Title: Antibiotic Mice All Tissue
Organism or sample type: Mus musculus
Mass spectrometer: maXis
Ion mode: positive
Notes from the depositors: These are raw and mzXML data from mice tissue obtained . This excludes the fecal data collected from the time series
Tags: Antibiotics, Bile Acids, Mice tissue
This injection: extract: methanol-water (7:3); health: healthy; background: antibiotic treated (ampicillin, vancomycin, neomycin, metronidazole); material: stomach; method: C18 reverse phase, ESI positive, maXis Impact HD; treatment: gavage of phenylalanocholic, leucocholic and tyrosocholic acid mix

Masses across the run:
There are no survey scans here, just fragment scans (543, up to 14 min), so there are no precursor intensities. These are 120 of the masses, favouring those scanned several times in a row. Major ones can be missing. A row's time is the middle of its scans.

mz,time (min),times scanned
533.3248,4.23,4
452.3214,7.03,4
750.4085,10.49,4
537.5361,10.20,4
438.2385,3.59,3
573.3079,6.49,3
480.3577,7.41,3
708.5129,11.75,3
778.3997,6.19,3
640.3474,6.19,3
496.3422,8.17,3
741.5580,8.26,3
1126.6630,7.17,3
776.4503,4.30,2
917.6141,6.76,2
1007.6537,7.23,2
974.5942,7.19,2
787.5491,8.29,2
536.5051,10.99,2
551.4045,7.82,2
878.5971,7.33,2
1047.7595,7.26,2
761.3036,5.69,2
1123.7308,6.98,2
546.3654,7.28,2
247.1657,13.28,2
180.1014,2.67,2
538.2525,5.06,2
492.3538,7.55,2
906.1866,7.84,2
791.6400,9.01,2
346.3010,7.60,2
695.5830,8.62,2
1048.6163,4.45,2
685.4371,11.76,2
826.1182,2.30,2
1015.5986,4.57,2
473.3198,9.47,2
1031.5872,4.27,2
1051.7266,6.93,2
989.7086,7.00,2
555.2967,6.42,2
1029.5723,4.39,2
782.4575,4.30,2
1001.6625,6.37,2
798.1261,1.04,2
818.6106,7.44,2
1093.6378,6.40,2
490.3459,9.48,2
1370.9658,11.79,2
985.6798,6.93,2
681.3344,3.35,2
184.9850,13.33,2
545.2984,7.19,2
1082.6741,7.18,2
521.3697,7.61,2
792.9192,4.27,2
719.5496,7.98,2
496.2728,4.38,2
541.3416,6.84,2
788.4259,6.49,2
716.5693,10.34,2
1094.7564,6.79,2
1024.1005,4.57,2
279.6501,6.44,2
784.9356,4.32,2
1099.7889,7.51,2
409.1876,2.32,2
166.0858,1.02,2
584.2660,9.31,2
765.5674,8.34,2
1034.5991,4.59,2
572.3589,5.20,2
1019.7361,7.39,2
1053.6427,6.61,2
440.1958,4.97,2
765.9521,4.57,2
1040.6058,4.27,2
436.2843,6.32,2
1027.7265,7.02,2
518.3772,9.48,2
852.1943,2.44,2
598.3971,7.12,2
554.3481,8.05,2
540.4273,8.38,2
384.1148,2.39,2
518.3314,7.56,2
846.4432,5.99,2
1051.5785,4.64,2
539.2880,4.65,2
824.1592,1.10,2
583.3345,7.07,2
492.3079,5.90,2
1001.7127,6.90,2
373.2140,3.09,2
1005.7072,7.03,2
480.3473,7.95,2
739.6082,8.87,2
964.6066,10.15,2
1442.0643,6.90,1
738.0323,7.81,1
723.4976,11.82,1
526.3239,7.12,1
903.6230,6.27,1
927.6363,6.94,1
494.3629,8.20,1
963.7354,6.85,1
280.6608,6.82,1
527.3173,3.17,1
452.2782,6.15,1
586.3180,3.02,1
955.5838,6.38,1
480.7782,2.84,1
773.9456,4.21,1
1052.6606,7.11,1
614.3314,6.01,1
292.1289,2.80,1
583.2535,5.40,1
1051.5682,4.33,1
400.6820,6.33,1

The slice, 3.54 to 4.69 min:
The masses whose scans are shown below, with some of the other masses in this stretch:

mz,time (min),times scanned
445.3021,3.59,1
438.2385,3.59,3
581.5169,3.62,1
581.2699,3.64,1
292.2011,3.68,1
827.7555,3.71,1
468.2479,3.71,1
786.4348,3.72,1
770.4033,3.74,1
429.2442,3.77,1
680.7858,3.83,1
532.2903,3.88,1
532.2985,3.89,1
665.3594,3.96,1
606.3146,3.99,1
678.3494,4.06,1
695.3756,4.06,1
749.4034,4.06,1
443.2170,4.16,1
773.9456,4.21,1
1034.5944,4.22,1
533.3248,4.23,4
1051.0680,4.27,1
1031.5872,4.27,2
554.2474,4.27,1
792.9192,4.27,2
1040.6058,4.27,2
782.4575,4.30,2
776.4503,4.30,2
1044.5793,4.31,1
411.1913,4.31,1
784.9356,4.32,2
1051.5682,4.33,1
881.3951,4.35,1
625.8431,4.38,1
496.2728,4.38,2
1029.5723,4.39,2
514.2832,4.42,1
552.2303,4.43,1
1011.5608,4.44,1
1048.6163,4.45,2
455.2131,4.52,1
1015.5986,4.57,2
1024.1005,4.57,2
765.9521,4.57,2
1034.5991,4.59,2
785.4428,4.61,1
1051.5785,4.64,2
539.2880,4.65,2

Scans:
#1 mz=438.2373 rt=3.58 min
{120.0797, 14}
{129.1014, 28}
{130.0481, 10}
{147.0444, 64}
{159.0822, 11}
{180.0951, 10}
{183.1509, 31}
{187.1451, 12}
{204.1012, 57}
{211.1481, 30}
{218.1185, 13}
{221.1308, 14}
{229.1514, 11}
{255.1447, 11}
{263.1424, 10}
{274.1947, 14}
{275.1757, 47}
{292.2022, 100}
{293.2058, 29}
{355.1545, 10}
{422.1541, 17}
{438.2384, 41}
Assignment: [M+H]+ of C25H31N3O4, probably Dicoumaroyl Spermidine, O=C(C=Cc1ccc(O)cc1)NCCCCNCCCNC(=O)C=Cc1ccc(O)cc1.
Peaks:
  m/z 438.2384 C25H32N3O4+ (precursor)
  m/z 292.2022 C16H26N3O2+
  m/z 275.1757 C16H23N2O2+
  m/z 263.1424 C19H19O+
  m/z 218.1185 C13H16NO2+
  m/z 211.1481 C16H19+
  m/z 204.1012 C12H14NO2+
  m/z 187.1451 C9H19N2O2+
  m/z 183.1509 C10H19N2O+
  m/z 159.0822 C11H11O+
  m/z 147.0444 C9H7O2+ coumaroyl acylium
  m/z 130.0481 C5H8NO3+
  m/z 129.1014 C6H13N2O+
  m/z 120.0797 C8H10N+
Structure candidates for C25H31N3O4 [M+H]+, most likely first:
  Dicoumaroyl Spermidine, O=C(C=Cc1ccc(O)cc1)NCCCCNCCCNC(=O)C=Cc1ccc(O)cc1, p=0.81
  not listed, p=0.19

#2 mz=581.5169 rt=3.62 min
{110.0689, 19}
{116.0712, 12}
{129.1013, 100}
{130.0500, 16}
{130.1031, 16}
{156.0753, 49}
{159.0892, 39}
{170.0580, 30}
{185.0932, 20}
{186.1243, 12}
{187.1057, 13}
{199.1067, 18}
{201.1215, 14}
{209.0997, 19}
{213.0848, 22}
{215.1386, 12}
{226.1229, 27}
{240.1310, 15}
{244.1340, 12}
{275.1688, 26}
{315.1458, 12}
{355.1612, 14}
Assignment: Small ions: 116.0712 C5H10NO2+. No formula scored well. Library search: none.

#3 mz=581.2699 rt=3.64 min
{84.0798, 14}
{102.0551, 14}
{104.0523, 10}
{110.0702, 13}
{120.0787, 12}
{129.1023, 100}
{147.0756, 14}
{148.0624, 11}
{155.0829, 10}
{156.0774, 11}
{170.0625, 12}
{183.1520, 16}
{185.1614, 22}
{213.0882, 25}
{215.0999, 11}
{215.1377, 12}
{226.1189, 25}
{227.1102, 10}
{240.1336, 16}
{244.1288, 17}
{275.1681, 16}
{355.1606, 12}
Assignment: Tentative composition C25H42N4NaO8S+. This ion alone may not settle the call.
Peaks:
  m/z 147.0756 C5H11N2O3+
  m/z 129.1023 C6H13N2O+
  m/z 120.0787 C6H11NNa+
  m/z 104.0523 C4H10NS+
  m/z 102.0551 C4H8NO2+
  m/z 84.0798 C5H10N+

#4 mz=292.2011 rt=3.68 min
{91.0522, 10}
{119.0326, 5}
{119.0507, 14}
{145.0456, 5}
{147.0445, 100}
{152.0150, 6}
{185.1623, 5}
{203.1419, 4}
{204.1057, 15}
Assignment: Tentative composition C16H26N3O2+. May be an in-source fragment.
Peaks:
  m/z 203.1419 C14H19O+ (loss of C2H7N3O)
  m/z 147.0445 C9H7O2+
  m/z 119.0507 C8H7O+

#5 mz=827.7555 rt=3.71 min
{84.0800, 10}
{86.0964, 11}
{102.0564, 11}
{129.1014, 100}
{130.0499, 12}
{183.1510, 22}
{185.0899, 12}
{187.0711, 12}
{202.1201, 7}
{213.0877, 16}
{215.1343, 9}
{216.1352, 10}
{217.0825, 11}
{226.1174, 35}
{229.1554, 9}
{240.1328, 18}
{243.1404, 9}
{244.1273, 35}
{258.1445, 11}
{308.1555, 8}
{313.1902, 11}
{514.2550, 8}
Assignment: Small ions: 102.0564 C4H8NO2+, 86.0964 C5H12N+, 84.0800 C5H10N+. No formula scored well. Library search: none.

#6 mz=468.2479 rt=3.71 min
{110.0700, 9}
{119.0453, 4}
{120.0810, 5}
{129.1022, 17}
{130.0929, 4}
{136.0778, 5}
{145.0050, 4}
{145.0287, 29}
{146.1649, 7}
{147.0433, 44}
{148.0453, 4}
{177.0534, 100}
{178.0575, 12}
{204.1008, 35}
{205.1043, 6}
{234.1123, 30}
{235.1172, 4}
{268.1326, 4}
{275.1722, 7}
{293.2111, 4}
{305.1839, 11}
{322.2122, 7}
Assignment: [M+H]+ of C26H33N3O5; a weak lead is COc1cc(C=CC(=O)NCCCCNCCCNC(=O)C=Cc2ccc(O)cc2)ccc1O or something close to it.
Peaks:
  m/z 322.2122 C17H28N3O3+
  m/z 305.1839 C17H25N2O3+
  m/z 293.2111 C18H29O3+
  m/z 268.1326 C17H18NO2+
  m/z 234.1123 C13H16NO3+
  m/z 204.1008 C12H14NO2+
  m/z 177.0534 C10H9O3+
  m/z 147.0433 C9H7O2+
  m/z 146.1649 C7H20N3+
  m/z 145.0287 C9H5O2+
  m/z 129.1022 C6H13N2O+
  m/z 120.0810 C8H10N+
  m/z 119.0453 C3H7N2O3+
  m/z 110.0700 C5H8N3+
Structure candidates for C26H33N3O5 [M+H]+, most likely first:
  COc1cc(C=CC(=O)NCCCCNCCCNC(=O)C=Cc2ccc(O)cc2)ccc1O, p=0.06
  COc1cc(C=CC(=O)NCCCNCCCCNC(=O)C=Cc2ccc(O)cc2)ccc1O, p=0.05
  COc1cc(C=CC(=O)N(CCCCN)CCCNC(=O)C=Cc2ccc(O)cc2)ccc1O, p=0.04
  COc1cc(C=CC(=O)N(CCCN)CCCCNC(=O)C=Cc2ccc(O)cc2)ccc1O, p=0.04
  COc1cc(C=CC(=O)NCCCN(CCCCN)C(=O)C=Cc2ccc(O)cc2)ccc1O, p=0.03
  not listed, p=0.78

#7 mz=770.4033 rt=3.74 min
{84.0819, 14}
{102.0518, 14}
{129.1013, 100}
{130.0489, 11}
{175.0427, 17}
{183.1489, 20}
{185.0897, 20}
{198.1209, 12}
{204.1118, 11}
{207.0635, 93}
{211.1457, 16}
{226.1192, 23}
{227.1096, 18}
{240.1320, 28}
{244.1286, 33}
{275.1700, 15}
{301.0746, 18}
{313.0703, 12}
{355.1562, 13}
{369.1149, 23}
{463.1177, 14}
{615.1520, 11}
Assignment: Small ions: 84.0819 C5H10N+. No formula scored well. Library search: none.

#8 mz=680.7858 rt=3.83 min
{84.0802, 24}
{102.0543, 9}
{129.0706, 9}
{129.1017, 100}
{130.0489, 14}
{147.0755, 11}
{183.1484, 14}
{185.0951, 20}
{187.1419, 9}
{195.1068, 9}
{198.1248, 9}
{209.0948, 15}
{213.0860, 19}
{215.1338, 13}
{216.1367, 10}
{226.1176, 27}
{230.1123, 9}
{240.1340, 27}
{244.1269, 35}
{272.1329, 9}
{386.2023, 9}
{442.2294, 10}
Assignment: Small ions: 102.0543 C4H8NO2+, 84.0802 C5H10N+. No formula scored well. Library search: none.

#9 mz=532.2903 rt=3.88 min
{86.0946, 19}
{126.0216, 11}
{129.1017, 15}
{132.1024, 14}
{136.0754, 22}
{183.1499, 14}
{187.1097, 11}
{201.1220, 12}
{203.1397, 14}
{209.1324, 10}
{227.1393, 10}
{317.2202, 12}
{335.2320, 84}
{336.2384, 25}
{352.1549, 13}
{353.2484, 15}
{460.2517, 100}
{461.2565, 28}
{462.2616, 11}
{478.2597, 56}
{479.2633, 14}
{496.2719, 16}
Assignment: Tentative composition C26H46NO8S+.
Peaks:
  m/z 496.2719 C26H42NO6S+ (loss of 2 H2O)
  m/z 478.2597 C26H40NO5S+ (loss of 3 H2O)
  m/z 460.2517 C26H38NO4S+
  m/z 209.1324 C16H17+
  m/z 187.1097 C13H15O+
  m/z 136.0754 C8H10NO+
  m/z 132.1024 C6H14NO2+
  m/z 126.0216 C2H8NO3S+
  m/z 86.0946 C5H12N+

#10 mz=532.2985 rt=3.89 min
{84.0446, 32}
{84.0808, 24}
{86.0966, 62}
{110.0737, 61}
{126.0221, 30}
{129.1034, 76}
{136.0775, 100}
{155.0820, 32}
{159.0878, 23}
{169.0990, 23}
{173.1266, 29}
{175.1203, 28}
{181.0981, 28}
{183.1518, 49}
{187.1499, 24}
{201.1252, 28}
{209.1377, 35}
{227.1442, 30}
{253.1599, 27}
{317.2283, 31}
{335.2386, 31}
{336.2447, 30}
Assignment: Tentative composition C26H46NO8S+. A better scan would help confirm this.
Peaks:
  m/z 201.1252 C14H17O+
  m/z 136.0775 C5H14NOS+
  m/z 126.0221 C2H8NO3S+
  m/z 86.0966 C5H12N+
  m/z 84.0808 C5H10N+
  m/z 84.0446 C4H6NO+
Structure candidates for C26H45NO8S [M+H]+, most likely first:
  CC(CCC(=O)NCCS(=O)(=O)O)C1CCC2C3C(O)CC4C(O)C(O)CCC4(C)C3CC(O)C12C, p=0.12
  CCC12CCC(O)CC1C(O)C(O)C1C3CCC(C(C)CCC(=O)NCCS(=O)(=O)O)C3C(O)CC12, p=0.04
  not listed, p=0.84

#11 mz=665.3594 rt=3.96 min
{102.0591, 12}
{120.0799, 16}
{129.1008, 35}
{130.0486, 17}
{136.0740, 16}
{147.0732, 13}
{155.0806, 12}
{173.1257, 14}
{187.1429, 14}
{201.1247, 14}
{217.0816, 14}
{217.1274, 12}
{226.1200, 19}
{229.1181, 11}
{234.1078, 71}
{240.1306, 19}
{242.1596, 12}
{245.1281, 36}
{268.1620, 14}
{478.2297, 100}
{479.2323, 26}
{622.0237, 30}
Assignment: No formula scored well. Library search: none.

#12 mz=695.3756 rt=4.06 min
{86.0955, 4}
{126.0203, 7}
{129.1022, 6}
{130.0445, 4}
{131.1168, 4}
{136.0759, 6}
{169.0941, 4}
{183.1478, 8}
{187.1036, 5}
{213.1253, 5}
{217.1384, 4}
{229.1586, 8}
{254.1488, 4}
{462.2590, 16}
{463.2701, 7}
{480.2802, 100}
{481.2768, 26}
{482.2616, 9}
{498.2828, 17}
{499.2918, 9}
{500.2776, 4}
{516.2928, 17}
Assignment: Tentative composition C32H59N2O12S+. This ion alone may not settle the call.
Peaks:
  m/z 482.2616 C21H40NO11+
  m/z 480.2802 C22H42NO10+
  m/z 462.2590 C18H40NO12+
  m/z 229.1586 C16H21O+
  m/z 217.1384 C10H21N2OS+
  m/z 183.1478 C10H19N2O+
  m/z 136.0759 C8H10NO+
  m/z 129.1022 C6H13N2O+
  m/z 86.0955 C5H12N+

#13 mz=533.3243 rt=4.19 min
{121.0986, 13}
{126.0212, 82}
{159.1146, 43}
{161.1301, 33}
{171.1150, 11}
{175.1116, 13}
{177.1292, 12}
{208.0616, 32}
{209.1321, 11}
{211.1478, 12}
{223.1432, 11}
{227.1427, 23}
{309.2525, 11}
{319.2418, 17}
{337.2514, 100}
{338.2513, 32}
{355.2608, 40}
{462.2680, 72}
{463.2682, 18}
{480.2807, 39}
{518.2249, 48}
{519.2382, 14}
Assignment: Likely formula C26H45NO7S ([M+NH4]+, ion C26H49N2O7S+).
Peaks:
  m/z 480.2807 C26H42NO5S+ (loss of 2 H2O + NH3)
  m/z 463.2682 C23H43O7S+ (loss of C3H6N2)
  m/z 462.2680 C26H40NO4S+
  m/z 309.2525 C18H33N2O2+
  m/z 227.1427 C16H19O+
  m/z 223.1432 C12H19N2O2+
  m/z 211.1478 C16H19+
  m/z 175.1116 C12H15O+
  m/z 171.1150 C13H15+
  m/z 161.1301 C7H17N2O2+
  m/z 126.0212 C2H8NO3S+
  m/z 121.0986 C4H13N2O2+

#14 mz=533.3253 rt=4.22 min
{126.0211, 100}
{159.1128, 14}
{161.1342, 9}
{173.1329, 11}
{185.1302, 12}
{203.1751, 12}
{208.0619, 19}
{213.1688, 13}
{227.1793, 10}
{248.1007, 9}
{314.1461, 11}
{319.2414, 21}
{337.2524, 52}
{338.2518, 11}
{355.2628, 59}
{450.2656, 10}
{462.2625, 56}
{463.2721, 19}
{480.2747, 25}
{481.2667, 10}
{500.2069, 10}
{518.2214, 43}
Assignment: Likely formula C26H45NO7S ([M+NH4]+, ion C26H49N2O7S+).
Peaks:
  m/z 480.2747 C26H42NO5S+ (loss of 2 H2O + NH3)
  m/z 463.2721 C23H43O7S+ (loss of C3H6N2)
  m/z 462.2625 C26H40NO4S+
  m/z 450.2656 C25H40NO4S+
  m/z 227.1793 C17H23+
  m/z 213.1688 C13H25S+
  m/z 203.1751 C10H23N2O2+
  m/z 173.1329 C13H17+
  m/z 159.1128 C7H15N2O2+
  m/z 126.0211 C2H8NO3S+
Structure candidates for C26H45NO7S [M+NH4]+, most likely first:
  taurohyocholic acid, CC(CCC(=O)NCCS(=O)(=O)O)C1CCC2C3C(O)C(O)C4CC(O)CCC4(C)C3CCC12C, p=0.27
  CC(CCC(=O)NCCS(=O)(=O)O)C1CCC2C3(O)CCC4CC(O)CCC4(C)C3CC(O)C12C, p=0.05
  CC(CCC(=O)NCCS(=O)(=O)O)C1CCC2(O)C3C(O)CC4CC(O)CCC4(C)C3CCC12C, p=0.04
  not listed, p=0.64

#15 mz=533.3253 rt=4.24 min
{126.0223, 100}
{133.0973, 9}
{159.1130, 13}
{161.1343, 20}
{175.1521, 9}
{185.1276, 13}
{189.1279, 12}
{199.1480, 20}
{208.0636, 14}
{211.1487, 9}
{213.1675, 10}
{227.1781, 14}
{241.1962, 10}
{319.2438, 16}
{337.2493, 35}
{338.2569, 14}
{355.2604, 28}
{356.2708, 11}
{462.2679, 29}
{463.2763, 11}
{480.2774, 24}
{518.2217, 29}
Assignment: Likely formula C26H45NO7S ([M+NH4]+, ion C26H49N2O7S+). Likely class: Steroids and steroid derivatives.
Peaks:
  m/z 480.2774 C26H42NO5S+ (loss of 2 H2O + NH3)
  m/z 463.2763 C23H43O7S+ (loss of C3H6N2)
  m/z 462.2679 C26H40NO4S+
  m/z 227.1781 C17H23+
  m/z 213.1675 C13H25S+
  m/z 211.1487 C16H19+
  m/z 208.0636 C7H14NO4S+
  m/z 199.1480 C15H19+
  m/z 189.1279 C13H17O+
  m/z 185.1276 C9H17N2O2+
  m/z 175.1521 C10H23S+
  m/z 161.1343 C9H21S+
  m/z 159.1130 C7H15N2O2+
  m/z 133.0973 C5H13N2O2+
  m/z 126.0223 C2H8NO3S+

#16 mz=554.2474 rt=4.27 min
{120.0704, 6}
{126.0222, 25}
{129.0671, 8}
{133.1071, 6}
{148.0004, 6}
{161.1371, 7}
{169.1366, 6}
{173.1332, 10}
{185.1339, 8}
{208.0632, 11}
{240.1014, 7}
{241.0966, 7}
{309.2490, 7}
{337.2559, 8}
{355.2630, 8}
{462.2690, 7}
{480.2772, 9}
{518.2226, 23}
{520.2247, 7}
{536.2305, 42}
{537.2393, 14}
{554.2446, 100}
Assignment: Precursor loses H2O to 536.2305, 2 H2O to 518.2226. No formula scored well. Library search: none.

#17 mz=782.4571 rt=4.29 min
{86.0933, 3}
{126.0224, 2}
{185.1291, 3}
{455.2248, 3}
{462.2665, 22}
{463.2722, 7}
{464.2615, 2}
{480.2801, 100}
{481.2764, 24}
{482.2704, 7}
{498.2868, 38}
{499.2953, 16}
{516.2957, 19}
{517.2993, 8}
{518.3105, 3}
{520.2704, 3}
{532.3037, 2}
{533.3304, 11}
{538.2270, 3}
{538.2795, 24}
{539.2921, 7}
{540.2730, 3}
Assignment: Tentative composition C41H68NO11S+. A better scan would help confirm this.
Peaks:
  m/z 539.2921 C25H47O10S+
  m/z 538.2795 C28H44NO7S+
  m/z 481.2764 C26H41O8+
Structure candidates for C41H67NO11S [M+H]+, most likely first:
  CC(CCC(=O)NCCS(=O)(=O)O)C1CCC2C3C(OC4OC5OC6(C)CCC7C(C)CCC(C4C)C57OO6)CC4CC(O)CCC4(C)C3CC(O)C12C, p=0.09
  CC(CCC(=O)NCCS(=O)(=O)O)C1CCC2C3C(O)CC4CC(OC5OC6OC7(C)CCC8C(C)CCC(C5C)C68OO7)CCC4(C)C3CC(O)C12C, p=0.09
  CC(CCC(=O)NCCS(=O)(=O)O)C1CCC2C3C(O)C(O)C4CC(OC5OC6OC7(C)CCC8C(C)CCC(C5C)C68OO7)CCC4(C)C3CCC12C, p=0.07
  not listed, p=0.75

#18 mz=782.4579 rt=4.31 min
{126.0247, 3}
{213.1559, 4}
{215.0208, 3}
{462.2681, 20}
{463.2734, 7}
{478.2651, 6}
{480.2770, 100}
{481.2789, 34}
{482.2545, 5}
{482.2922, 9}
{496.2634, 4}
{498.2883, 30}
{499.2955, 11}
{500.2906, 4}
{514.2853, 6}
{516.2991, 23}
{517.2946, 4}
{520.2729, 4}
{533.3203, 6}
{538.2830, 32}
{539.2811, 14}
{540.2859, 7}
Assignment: Tentative composition C41H68NO11S+. A better scan would help confirm this.
Peaks:
  m/z 539.2811 C28H43O10+
  m/z 538.2830 C28H44NO7S+
Structure candidates for C41H67NO11S [M+H]+, most likely first:
  CC(CCC(=O)NCCS(=O)(=O)O)C1CCC2C3C(OC4OC5OC6(C)CCC7C(C)CCC(C4C)C57OO6)CC4CC(O)CCC4(C)C3CC(O)C12C, p=0.09
  CC(CCC(=O)NCCS(=O)(=O)O)C1CCC2C3C(O)CC4CC(OC5OC6OC7(C)CCC8C(C)CCC(C5C)C68OO7)CCC4(C)C3CC(O)C12C, p=0.09
  CC(CCC(=O)NCCS(=O)(=O)O)C1CCC2C3C(O)C(O)C4CC(OC5OC6OC7(C)CCC8C(C)CCC(C5C)C68OO7)CCC4(C)C3CCC12C, p=0.07
  not listed, p=0.75

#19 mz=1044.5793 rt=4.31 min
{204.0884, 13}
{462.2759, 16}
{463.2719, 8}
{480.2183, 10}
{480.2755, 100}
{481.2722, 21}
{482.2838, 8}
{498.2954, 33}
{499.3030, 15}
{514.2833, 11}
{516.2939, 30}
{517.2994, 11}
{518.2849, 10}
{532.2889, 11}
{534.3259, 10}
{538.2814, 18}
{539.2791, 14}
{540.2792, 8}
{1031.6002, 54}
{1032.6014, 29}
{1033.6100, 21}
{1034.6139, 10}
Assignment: Likely formula C26H43NO7S ([2M+NH4]+, ion C52H90N3O14S2+). This ion alone may not settle the call.

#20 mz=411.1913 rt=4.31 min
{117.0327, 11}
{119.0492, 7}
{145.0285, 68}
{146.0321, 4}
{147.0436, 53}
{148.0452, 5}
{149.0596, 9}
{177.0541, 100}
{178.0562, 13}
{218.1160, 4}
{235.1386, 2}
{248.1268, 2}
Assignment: [M+H]+ of C23H26N2O5, probably COc1cc(C=CC(=O)NCCCCNC(=O)C=Cc2ccc(O)cc2)ccc1O. Likely class: Cinnamic acids and derivatives.
Peaks:
  m/z 218.1160 C13H16NO2+
  m/z 177.0541 C10H9O3+ feruloyl acylium
  m/z 149.0596 C9H9O2+
  m/z 147.0436 C9H7O2+ coumaroyl acylium
  m/z 145.0285 C9H5O2+
  m/z 119.0492 C8H7O+
  m/z 117.0327 C8H5O+
Structure candidates for C23H26N2O5 [M+H]+, most likely first:
  COc1cc(C=CC(=O)NCCCCNC(=O)C=Cc2ccc(O)cc2)ccc1O, p=0.72
  Coumaroyl feruloylputrescine, COc1cc(C=CC(=O)N(CCCCN)C(=O)C=Cc2ccc(O)cc2)ccc1O, p=0.04
  not listed, p=0.24

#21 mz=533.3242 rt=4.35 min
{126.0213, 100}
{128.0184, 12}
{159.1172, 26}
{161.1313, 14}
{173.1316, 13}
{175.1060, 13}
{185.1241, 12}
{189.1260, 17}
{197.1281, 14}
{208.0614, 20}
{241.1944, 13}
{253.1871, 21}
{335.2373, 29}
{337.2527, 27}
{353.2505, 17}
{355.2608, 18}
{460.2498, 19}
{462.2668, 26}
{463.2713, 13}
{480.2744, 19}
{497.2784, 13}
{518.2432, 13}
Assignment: [M+NH4]+ of C26H45NO7S; a weak lead is Taurocholic acid, CC(CCC(=O)NCCS(=O)(=O)O)C1CCC2C3C(O)CC4CC(O)CCC4(C)C3CC(O)C12C or something close to it.
Peaks:
  m/z 480.2744 C26H42NO5S+ (loss of 2 H2O + NH3)
  m/z 463.2713 C23H43O7S+ (loss of C3H6N2)
  m/z 462.2668 C26H40NO4S+
  m/z 241.1944 C18H25+
  m/z 197.1281 C10H17N2O2+
  m/z 189.1260 C13H17O+
  m/z 175.1060 C7H15N2O3+
  m/z 173.1316 C13H17+
  m/z 161.1313 C12H17+
  m/z 159.1172 C12H15+
  m/z 128.0184 CH6NO6+
  m/z 126.0213 C2H8NO3S+

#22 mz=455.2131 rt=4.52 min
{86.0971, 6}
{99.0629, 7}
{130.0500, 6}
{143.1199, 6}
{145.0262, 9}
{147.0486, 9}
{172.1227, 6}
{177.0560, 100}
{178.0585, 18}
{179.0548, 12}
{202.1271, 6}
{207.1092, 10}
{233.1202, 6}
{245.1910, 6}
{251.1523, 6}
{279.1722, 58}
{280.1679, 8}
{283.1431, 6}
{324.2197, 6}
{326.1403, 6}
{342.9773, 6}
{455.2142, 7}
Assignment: Tentative composition C25H31N2O6+. A better scan would help confirm this.
Peaks:
  m/z 455.2142 C25H31N2O6+ (precursor)
  m/z 326.1403 C19H20NO4+
  m/z 283.1431 C17H19N2O2+
  m/z 280.1679 C19H22NO+
  m/z 251.1523 C17H19N2+
  m/z 245.1910 C17H25O+
  m/z 179.0548 C6H11O6+
  m/z 177.0560 C10H9O3+
  m/z 130.0500 C5H8NO3+
  m/z 86.0971 C5H12N+
Structure candidates for C25H30N2O6 [M+H]+, most likely first:
  COc1cc(C=CC(=O)CC(=O)C=Cc2ccc(OCCN)c(OC)c2)ccc1OCCN, p=0.07
  COc1cc(C=CC(=O)N(C)CCCN(C)C(=O)C=Cc2ccc(O)c(OC)c2)ccc1O, p=0.03
  not listed, p=0.90

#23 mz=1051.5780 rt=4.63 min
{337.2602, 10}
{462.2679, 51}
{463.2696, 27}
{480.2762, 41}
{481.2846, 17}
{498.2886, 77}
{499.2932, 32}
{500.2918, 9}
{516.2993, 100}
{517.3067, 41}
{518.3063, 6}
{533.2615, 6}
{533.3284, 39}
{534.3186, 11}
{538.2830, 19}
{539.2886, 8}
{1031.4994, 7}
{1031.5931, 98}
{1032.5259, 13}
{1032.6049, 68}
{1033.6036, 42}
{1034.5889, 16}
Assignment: Tentative composition C54H89N2O14P2+. This spectrum alone may not be enough to confirm it.

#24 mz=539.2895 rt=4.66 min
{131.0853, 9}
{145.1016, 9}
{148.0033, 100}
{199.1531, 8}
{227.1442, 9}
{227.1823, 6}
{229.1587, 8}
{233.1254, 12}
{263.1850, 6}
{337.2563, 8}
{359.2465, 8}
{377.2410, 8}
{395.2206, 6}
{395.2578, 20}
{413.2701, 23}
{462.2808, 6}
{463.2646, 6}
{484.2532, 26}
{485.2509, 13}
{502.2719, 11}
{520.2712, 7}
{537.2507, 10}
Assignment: Tentative composition C26H45NNaO7S+. What was isolated is the M+1 isotope of that ion.

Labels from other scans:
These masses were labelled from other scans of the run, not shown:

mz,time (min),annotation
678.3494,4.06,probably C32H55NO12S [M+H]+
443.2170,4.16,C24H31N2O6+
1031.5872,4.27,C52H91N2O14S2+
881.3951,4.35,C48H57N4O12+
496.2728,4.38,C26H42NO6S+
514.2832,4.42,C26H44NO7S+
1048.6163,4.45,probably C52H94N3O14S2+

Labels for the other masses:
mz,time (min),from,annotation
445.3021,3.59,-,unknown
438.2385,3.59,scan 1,"likely Dicoumaroyl Spermidine, C25H31N3O4 [M+H]+"
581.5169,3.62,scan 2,unknown
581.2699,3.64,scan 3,tentatively C25H42N4NaO8S+
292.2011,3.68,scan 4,tentatively C16H26N3O2+
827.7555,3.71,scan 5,unknown
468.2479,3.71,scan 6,"tentatively COc1cc(C=CC(=O)NCCCCNCCCNC(=O)C=Cc2ccc(O)cc2)ccc1O or an isomer, C26H33N3O5 [M+H]+"
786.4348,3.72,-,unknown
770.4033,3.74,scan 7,unknown
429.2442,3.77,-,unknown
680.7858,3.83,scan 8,unknown
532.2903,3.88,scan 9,tentatively C26H46NO8S+
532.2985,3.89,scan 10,tentatively C26H46NO8S+
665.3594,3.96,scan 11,unknown
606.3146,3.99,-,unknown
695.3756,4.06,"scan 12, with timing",probably [M+NH4]+ of the molecule that gives 678.3494 (C32H55NO12S)
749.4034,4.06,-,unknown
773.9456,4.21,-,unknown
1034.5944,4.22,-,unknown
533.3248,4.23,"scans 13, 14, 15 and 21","tentatively Taurocholic acid or an isomer, C26H45NO7S [M+NH4]+"
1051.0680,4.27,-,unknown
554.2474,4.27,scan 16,unknown
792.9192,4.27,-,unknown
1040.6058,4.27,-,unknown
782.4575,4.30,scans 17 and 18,tentatively C41H68NO11S+
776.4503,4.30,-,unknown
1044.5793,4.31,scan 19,probably C26H43NO7S [2M+NH4]+
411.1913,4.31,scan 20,"likely COc1cc(C=CC(=O)NCCCCNC(=O)C=Cc2ccc(O)cc2)ccc1O, C23H26N2O5 [M+H]+"
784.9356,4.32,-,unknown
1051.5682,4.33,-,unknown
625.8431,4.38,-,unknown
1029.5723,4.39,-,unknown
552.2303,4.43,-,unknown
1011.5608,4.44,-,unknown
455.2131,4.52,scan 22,tentatively C25H31N2O6+
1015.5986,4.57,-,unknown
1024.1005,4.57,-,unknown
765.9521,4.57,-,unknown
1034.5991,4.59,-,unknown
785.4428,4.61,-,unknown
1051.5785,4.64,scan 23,tentatively C54H89N2O14P2+
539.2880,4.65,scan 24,perhaps an isotope peak of C26H45NNaO7S+

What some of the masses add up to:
- At 4.06 min, 2 masses probably come from one molecule, C32H55NO12S: 678.3494 [M+H]+ and 695.3756 [M+NH4]+.